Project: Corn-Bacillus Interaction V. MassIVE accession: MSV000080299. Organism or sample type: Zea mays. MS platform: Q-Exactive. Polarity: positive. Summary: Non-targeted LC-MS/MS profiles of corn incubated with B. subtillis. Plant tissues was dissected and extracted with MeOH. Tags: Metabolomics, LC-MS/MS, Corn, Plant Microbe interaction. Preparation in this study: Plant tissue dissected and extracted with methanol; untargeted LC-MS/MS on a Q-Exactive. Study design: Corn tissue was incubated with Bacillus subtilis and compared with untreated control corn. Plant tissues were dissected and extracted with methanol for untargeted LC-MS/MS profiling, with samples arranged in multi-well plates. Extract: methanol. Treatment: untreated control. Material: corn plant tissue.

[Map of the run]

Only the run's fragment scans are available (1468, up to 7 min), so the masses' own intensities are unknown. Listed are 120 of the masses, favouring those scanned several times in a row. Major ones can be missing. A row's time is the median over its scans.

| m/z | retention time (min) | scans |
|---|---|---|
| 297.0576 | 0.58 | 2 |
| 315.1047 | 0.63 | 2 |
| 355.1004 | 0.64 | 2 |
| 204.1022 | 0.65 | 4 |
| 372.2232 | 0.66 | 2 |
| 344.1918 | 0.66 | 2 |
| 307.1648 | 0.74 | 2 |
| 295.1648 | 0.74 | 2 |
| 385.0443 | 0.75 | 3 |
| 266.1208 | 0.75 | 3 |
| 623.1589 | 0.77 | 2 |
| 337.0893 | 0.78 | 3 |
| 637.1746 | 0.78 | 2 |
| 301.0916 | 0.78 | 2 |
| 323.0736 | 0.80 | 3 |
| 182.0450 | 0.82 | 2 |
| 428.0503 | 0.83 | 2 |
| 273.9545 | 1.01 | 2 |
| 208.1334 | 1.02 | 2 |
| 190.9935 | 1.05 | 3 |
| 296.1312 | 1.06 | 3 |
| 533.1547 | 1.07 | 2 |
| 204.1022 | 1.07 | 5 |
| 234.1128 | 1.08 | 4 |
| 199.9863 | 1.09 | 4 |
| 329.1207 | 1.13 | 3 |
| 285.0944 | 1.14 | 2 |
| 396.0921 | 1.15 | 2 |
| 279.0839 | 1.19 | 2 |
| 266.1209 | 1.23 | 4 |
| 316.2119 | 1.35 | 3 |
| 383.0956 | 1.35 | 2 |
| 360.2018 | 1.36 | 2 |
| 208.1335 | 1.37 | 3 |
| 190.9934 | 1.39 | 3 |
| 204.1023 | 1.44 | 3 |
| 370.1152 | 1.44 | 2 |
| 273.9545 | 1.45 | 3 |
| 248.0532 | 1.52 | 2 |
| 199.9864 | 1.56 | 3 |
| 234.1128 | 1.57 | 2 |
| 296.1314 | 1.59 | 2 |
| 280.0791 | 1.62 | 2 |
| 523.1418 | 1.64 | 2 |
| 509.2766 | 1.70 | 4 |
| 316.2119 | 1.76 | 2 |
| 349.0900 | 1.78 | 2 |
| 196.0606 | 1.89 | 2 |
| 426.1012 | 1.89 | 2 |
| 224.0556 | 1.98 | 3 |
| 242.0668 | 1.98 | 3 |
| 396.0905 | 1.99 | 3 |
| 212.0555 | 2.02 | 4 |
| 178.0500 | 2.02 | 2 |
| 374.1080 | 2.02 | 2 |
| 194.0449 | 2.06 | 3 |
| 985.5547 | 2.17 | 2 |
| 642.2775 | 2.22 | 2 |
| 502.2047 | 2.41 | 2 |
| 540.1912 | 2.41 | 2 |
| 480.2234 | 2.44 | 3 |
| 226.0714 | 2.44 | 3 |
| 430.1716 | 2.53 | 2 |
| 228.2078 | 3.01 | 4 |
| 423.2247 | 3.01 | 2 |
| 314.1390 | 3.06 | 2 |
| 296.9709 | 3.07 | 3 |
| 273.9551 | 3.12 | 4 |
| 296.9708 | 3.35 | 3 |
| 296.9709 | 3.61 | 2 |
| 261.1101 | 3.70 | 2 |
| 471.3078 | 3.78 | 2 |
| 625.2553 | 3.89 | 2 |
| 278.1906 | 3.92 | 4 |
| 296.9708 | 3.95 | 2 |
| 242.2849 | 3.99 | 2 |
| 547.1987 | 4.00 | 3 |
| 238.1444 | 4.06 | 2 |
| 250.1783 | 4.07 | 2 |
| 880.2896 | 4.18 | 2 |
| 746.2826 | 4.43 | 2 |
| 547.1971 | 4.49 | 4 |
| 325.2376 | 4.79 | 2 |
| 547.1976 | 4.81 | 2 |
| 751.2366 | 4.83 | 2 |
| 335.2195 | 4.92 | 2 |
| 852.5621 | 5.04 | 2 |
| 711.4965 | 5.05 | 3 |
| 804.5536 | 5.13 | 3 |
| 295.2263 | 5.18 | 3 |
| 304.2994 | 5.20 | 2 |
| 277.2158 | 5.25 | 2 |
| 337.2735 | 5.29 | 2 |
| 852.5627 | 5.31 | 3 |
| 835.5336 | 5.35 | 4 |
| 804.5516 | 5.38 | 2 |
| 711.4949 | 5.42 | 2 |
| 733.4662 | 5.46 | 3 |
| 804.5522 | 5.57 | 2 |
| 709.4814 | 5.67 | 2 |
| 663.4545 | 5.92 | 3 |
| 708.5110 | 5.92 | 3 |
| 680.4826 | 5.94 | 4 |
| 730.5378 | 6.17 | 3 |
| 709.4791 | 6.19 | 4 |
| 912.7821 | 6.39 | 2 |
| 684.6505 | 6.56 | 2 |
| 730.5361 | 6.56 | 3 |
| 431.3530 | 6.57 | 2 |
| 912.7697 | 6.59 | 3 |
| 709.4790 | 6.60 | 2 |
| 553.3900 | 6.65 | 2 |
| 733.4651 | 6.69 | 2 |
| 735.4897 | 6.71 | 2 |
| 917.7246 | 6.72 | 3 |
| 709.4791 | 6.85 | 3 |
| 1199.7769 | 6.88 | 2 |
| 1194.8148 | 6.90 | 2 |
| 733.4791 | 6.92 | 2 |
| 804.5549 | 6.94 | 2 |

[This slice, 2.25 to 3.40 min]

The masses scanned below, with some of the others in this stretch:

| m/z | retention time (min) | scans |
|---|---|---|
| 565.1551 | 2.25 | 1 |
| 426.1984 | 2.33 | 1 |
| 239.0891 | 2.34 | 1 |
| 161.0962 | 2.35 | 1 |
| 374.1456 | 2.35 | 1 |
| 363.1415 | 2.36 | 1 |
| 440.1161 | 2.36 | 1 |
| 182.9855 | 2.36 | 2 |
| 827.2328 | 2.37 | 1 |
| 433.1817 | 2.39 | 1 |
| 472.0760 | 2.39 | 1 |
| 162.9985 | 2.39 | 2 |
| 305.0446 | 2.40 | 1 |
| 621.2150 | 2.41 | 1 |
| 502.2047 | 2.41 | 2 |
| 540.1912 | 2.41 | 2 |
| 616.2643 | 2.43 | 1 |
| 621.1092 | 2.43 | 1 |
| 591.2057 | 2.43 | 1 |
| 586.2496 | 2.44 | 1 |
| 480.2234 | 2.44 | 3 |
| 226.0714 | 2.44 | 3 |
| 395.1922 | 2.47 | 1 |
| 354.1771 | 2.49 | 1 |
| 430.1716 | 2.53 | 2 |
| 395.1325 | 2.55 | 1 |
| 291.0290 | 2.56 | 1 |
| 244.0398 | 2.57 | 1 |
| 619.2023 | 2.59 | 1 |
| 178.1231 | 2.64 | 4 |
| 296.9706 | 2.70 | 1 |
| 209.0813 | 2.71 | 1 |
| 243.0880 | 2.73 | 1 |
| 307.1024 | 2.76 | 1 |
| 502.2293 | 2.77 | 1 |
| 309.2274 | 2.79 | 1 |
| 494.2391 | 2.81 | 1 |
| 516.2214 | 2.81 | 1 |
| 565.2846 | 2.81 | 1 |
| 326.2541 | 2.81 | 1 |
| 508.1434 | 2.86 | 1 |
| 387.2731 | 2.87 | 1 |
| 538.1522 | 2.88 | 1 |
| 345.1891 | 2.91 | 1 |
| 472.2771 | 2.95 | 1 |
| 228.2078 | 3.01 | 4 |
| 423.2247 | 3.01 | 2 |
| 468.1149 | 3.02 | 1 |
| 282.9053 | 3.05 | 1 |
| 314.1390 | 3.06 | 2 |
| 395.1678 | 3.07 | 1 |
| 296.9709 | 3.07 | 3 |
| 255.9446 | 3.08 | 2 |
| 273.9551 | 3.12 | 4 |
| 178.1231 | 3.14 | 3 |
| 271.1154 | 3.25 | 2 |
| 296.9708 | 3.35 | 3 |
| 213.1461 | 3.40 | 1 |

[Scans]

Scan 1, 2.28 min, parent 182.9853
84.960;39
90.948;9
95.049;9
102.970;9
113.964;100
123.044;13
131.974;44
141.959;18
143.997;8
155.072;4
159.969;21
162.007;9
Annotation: Likely inorganic or metal-containing ion.

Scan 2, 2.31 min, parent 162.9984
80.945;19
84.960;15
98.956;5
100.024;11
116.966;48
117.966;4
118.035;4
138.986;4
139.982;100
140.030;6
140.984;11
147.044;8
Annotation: Likely inorganic or metal-containing ion.

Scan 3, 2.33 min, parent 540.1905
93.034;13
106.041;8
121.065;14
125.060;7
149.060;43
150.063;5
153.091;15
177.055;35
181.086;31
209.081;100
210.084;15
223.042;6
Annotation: Small ions: 153.091 C9H13O2+, 125.060 C7H9O2+, 121.065 C8H9O+, 93.034 C6H5O+. No formula scored well. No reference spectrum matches.

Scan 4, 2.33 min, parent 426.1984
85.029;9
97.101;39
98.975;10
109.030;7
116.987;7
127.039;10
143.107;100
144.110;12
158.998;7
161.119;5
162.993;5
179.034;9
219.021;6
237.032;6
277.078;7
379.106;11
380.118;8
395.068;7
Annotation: Small ions: 143.107 C8H15O2+, 127.039 C6H7O3+, 97.101 C7H13+, 85.029 C4H5O2+. No formula scored well. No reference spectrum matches.

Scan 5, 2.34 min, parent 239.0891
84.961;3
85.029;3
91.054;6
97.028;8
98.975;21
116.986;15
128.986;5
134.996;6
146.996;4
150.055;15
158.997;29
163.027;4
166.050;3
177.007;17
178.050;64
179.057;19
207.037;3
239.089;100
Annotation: Composition C10H16NaO5+; not identified further. Another ion of the same compound would help confirm this. Some main peaks are unassigned, so the spectrum may be mixed.

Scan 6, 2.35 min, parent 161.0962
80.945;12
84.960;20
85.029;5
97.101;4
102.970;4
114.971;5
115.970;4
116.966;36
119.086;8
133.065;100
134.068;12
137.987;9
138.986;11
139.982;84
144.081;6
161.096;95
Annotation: Likely formula C11H12O ([M+H]+, ion C11H13O+).

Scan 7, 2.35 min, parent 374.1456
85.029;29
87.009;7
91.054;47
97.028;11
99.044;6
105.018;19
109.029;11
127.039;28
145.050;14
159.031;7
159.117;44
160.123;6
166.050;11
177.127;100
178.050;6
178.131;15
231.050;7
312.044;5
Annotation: Tentatively O=C(O)CC(=O)OCC1OC(OCc2ccccc2)C(O)C(O)C1O or a related isomer (C16H20O9, [M+NH4]+).
Annotated peaks:
  85.029: C4H5O2+
  87.009: C3H3O3+
  91.054: C7H7+
  97.028: C5H5O2+
  99.044: C5H7O2+
  105.018: C3H5O4+
  109.029: C6H5O2+
  127.039: C6H7O3+
  145.050: C6H9O4+
  159.117: C12H15+
  166.050: C8H8NO3+
  177.127: C12H17O+
  178.050: C9H8NO3+
  231.050: C9H11O7+

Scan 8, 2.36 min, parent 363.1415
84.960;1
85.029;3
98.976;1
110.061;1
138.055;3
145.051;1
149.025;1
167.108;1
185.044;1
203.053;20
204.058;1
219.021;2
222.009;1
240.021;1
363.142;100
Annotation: Ion formula probably C17H24NaO7+.
Annotated peaks:
  85.029: C4H5O2+
  167.108: C10H15O2+
  185.044: C8H9O5+
  203.053: C6H12NaO6+
  363.142: precursor

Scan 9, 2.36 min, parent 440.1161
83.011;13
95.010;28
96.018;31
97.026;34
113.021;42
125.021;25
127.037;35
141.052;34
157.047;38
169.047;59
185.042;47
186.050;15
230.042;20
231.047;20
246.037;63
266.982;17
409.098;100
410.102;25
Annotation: Likely formula C17H23NO11 ([M+Na]+, ion C17H23NNaO11+).
Possible structures for C17H23NO11 [M+Na]+ (probability):
  0.44 HDM2BOA-glucoside, COc1ccc2c(c1OC)OC(OC1OC(CO)C(O)C(O)C1O)C(=O)N2OC
  0.56 none of these
Annotated peaks:
  83.011: C2H4NaO2+
  95.010: C3H4NaO2+
  97.026: C3H6NaO2+
  113.021: C3H6NaO3+
  125.021: C4H6NaO3+
  127.037: C4H8NaO3+
  141.052: C5H10NaO3+
  157.047: C5H10NaO4+
  169.047: C6H10NaO4+
  185.042: C6H10NaO5+
  230.042: C10H9NNaO4+
  231.047: C7H12NaO7+
  246.037: C10H9NNaO5+
  409.098: C16H20NNaO10+•

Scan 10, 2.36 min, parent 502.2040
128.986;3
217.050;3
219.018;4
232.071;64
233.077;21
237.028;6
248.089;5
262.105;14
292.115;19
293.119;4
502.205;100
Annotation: Likely formula C24H33NO9 ([M+Na]+, ion C24H33NNaO9+). This scan alone may not settle the call.
Possible structures for C24H33NO9 [M+Na]+ (probability):
  0.14 COc1cc(C(NCCO)C(CO)Oc2c(OC)cc(C=CCO)cc2OC)cc(OC)c1O (in silico)
  0.86 none of these
Annotated peaks:
  217.050: C12H9O4+
  232.071: C11H13NaO4+•
  248.089: C11H15NNaO4+
  262.105: C12H17NNaO4+
  292.115: C13H19NNaO5+
  502.205: precursor

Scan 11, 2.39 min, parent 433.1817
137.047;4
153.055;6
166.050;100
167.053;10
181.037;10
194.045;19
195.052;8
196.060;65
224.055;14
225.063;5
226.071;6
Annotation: Likely formula C18H25NO10 ([M+NH4]+, ion C18H29N2O10+).
Annotated peaks:
  153.055: C8H9O3+
  166.050: C8H8NO3+
  181.037: C8H7NO4+•
  194.045: C9H8NO4+
  196.060: C9H10NO4+
  224.055: C10H10NO5+
  226.071: C10H12NO5+

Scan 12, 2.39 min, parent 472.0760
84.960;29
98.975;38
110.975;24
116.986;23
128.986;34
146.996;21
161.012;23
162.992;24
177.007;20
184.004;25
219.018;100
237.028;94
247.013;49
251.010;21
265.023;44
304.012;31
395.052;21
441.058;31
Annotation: Likely metal adduct ion.

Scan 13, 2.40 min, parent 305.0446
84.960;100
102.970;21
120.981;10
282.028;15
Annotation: Likely inorganic or metal-containing ion.

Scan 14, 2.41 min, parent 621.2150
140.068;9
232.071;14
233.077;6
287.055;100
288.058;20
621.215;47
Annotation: Likely formula C28H38O14 ([M+Na]+, ion C28H38NaO14+).
Possible structures for C28H38O14 [M+Na]+ (probability):
  0.10 COc1cc(C(O)C(COC2OC(CO)C(O)C(O)C2O)Oc2c(OC)cc(CC=CO)cc2OC)cc(OC)c1O
  0.09 COc1cc(C(OC2OC(CO)C(O)C(O)C2O)C(CO)Oc2c(OC)cc(C=CCO)cc2OC)cc(OC)c1O
  0.04 COc1cc(C=CCO)cc(OC)c1OC(CO)C(O)c1cc(OC)c(OC2OC(CO)C(O)C(O)C2O)c(OC)c1
  0.77 none of these
Annotated peaks:
  232.071: C11H13NaO4+•
  287.055: C15H11O6+
  621.215: precursor

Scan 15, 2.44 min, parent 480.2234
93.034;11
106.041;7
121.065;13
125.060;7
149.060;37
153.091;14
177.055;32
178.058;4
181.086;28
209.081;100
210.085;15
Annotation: Comes out with scan 10, and together they fit one molecule, C24H33NO9, as [M+Na]+ there and [M+H]+ here. So this ion is probably C24H34NO9+.
Annotated peaks:
  93.034: C6H5O+
  121.065: C8H9O+
  125.060: C7H9O2+
  149.060: C9H9O2+
  153.091: C9H13O2+
  177.055: C10H9O3+
  181.086: C10H13O3+
  209.081: C11H13O4+

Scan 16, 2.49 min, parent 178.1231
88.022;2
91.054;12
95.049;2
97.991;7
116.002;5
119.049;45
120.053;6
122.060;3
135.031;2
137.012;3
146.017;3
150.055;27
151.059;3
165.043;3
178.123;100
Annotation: Composition C11H16NO+; not identified further.
Annotated peaks:
  91.054: C7H7+
  95.049: C6H7O+
  119.049: C8H7O+
  122.060: C7H8NO+
  178.123: precursor

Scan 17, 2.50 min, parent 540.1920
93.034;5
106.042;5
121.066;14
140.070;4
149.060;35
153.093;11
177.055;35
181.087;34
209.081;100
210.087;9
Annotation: Formula C24H23F2N9O4 ([M+H]+), rings plus double bonds: 17. No structure assigned.
Annotated peaks:
  121.066: C5H10FO2+
  149.060: C9H9O2+
  153.093: C6H14FO3+
  209.081: C11H13O4+

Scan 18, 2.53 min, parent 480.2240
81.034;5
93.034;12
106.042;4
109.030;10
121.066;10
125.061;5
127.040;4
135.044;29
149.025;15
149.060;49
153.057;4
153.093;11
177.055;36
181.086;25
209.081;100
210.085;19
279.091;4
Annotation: Appears at about the same time as scan 10, and together they fit one molecule, C24H33NO9, as [M+Na]+ there and [M+H]+ here. The ion is then C24H34NO9+.
Annotated peaks:
  81.034: C5H5O+
  93.034: C6H5O+
  127.040: C6H7O3+
  135.044: C8H7O2+
  149.060: C9H9O2+
  177.055: C10H9O3+
  181.086: C10H13O3+
  209.081: C11H13O4+

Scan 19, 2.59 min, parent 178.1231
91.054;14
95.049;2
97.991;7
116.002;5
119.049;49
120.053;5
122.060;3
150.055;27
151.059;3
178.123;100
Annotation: Composition C11H16NO+; not identified further.
Annotated peaks:
  91.054: C7H7+
  95.049: C6H7O+
  119.049: C8H7O+
  122.060: C7H8NO+
  178.123: precursor

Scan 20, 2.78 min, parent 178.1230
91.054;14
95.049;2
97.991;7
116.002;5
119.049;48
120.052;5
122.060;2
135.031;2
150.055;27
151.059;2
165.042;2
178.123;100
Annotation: Composition C11H16NO+; not identified further.
Annotated peaks:
  91.054: C7H7+
  95.049: C6H7O+
  119.049: C8H7O+
  122.060: C7H8NO+
  178.123: precursor

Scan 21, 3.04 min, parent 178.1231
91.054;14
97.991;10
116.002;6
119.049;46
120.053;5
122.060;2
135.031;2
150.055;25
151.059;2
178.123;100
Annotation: Composition C11H16NO+; not identified further.
Annotated peaks:
  91.054: C7H7+
  119.049: C8H7O+
  122.060: C7H8NO+
  178.123: precursor

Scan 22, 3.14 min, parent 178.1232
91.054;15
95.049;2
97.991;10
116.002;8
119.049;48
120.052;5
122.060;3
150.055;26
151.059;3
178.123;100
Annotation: Composition C11H16NO+; not identified further.
Annotated peaks:
  91.054: C7H7+
  95.049: C6H7O+
  119.049: C8H7O+
  122.060: C7H8NO+
  178.123: precursor

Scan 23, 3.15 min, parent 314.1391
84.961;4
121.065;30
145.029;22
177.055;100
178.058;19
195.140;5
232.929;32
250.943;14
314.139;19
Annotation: Composition C18H20NO4+; not identified further.
Annotated peaks:
  121.065: C8H9O+
  145.029: C9H5O2+
  177.055: C10H9O3+
  314.139: precursor

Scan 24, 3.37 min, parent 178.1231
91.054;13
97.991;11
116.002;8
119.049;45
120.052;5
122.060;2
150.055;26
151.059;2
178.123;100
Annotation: Composition C11H16NO+; not identified further.
Annotated peaks:
  91.054: C7H7+
  119.049: C8H7O+
  122.060: C7H8NO+
  178.123: precursor

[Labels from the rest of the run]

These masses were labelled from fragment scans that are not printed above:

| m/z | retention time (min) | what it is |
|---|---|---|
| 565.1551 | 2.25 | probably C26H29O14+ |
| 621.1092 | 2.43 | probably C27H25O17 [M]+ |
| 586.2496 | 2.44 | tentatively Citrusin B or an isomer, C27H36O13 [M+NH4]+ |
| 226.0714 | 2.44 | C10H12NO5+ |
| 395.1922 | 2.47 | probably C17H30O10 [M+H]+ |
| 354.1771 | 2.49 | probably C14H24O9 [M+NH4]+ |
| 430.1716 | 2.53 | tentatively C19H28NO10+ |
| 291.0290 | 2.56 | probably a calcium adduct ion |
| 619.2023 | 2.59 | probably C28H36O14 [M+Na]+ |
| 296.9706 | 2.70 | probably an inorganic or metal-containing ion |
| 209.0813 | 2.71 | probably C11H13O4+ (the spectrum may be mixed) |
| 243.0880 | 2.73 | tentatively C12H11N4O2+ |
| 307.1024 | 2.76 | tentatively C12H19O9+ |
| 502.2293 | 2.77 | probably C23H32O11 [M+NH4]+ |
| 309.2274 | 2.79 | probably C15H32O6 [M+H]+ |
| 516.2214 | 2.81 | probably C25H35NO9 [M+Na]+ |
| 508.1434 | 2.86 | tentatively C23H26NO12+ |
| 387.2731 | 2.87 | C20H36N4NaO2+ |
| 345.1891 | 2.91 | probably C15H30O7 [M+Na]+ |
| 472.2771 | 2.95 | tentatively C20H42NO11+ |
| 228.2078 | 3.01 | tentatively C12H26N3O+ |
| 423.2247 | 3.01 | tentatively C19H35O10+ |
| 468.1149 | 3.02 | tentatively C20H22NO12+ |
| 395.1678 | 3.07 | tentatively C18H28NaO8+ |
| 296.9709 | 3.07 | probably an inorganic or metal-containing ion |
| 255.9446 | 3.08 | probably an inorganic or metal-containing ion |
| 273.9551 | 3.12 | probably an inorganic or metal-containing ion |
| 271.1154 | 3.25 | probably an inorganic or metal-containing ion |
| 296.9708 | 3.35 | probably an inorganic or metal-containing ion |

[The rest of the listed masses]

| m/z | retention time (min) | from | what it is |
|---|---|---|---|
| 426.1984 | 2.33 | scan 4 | not assigned |
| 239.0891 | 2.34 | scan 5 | probably C10H16NaO5+ (the spectrum may be mixed) |
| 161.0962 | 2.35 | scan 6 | probably C11H12O [M+H]+ |
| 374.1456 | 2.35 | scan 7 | tentatively O=C(O)CC(=O)OCC1OC(OCc2ccccc2)C(O)C(O)C1O or an isomer, C16H20O9 [M+NH4]+ |
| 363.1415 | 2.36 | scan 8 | tentatively C17H24NaO7+ |
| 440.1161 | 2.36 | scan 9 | probably C17H23NO11 [M+Na]+ |
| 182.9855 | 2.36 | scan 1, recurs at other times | probably an inorganic or metal-containing ion (perhaps background, or a peak's tail) |
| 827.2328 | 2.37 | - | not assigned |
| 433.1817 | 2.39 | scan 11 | probably C18H25NO10 [M+NH4]+ |
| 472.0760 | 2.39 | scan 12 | probably a metal adduct ion |
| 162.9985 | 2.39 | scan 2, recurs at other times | probably an inorganic or metal-containing ion (perhaps background, or a peak's tail) |
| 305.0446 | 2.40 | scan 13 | probably an inorganic or metal-containing ion |
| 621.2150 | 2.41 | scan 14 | probably C28H38O14 [M+Na]+ |
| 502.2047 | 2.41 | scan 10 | probably C24H33NO9 [M+Na]+ |
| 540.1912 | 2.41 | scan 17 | probably C24H23F2N9O4 [M+H]+ |
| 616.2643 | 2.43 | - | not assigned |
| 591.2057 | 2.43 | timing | probably [M+Na]+ of the molecule that gives 586.2496 (tentatively Citrusin B or an isomer) |
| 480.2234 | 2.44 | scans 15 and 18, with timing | probably [M+H]+ of the molecule that gives 502.2047 (C24H33NO9) |
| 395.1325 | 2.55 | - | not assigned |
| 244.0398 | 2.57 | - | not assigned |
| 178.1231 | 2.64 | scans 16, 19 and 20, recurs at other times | C11H16NO+ (perhaps background, or a peak's tail) |
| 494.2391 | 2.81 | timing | probably [M+H]+ of the molecule that gives 516.2214 (C25H35NO9) |
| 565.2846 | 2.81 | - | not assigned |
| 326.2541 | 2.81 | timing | probably [M+NH4]+ of the molecule that gives 309.2274 (C15H32O6) |
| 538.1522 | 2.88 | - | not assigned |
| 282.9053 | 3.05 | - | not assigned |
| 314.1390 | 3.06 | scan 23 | C18H20NO4+ |
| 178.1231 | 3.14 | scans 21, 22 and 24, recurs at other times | C11H16NO+ (perhaps background, or a peak's tail) |
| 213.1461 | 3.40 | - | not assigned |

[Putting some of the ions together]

- At 2.41 min, 2 masses probably come from one molecule, C24H33NO9: 502.2047 [M+Na]+ and 480.2234 [M+H]+.
- At 2.44 min, 2 masses probably come from one molecule, tentatively Citrusin B or an isomer (C27H36O13): 586.2496 [M+NH4]+ and 591.2057 [M+Na]+.
- At 2.79 min, 2 masses probably come from one molecule, C15H32O6: 309.2274 [M+H]+ and 326.2541 [M+NH4]+.
- At 2.81 min, 2 masses probably come from one molecule, C25H35NO9: 516.2214 [M+Na]+ and 494.2391 [M+H]+.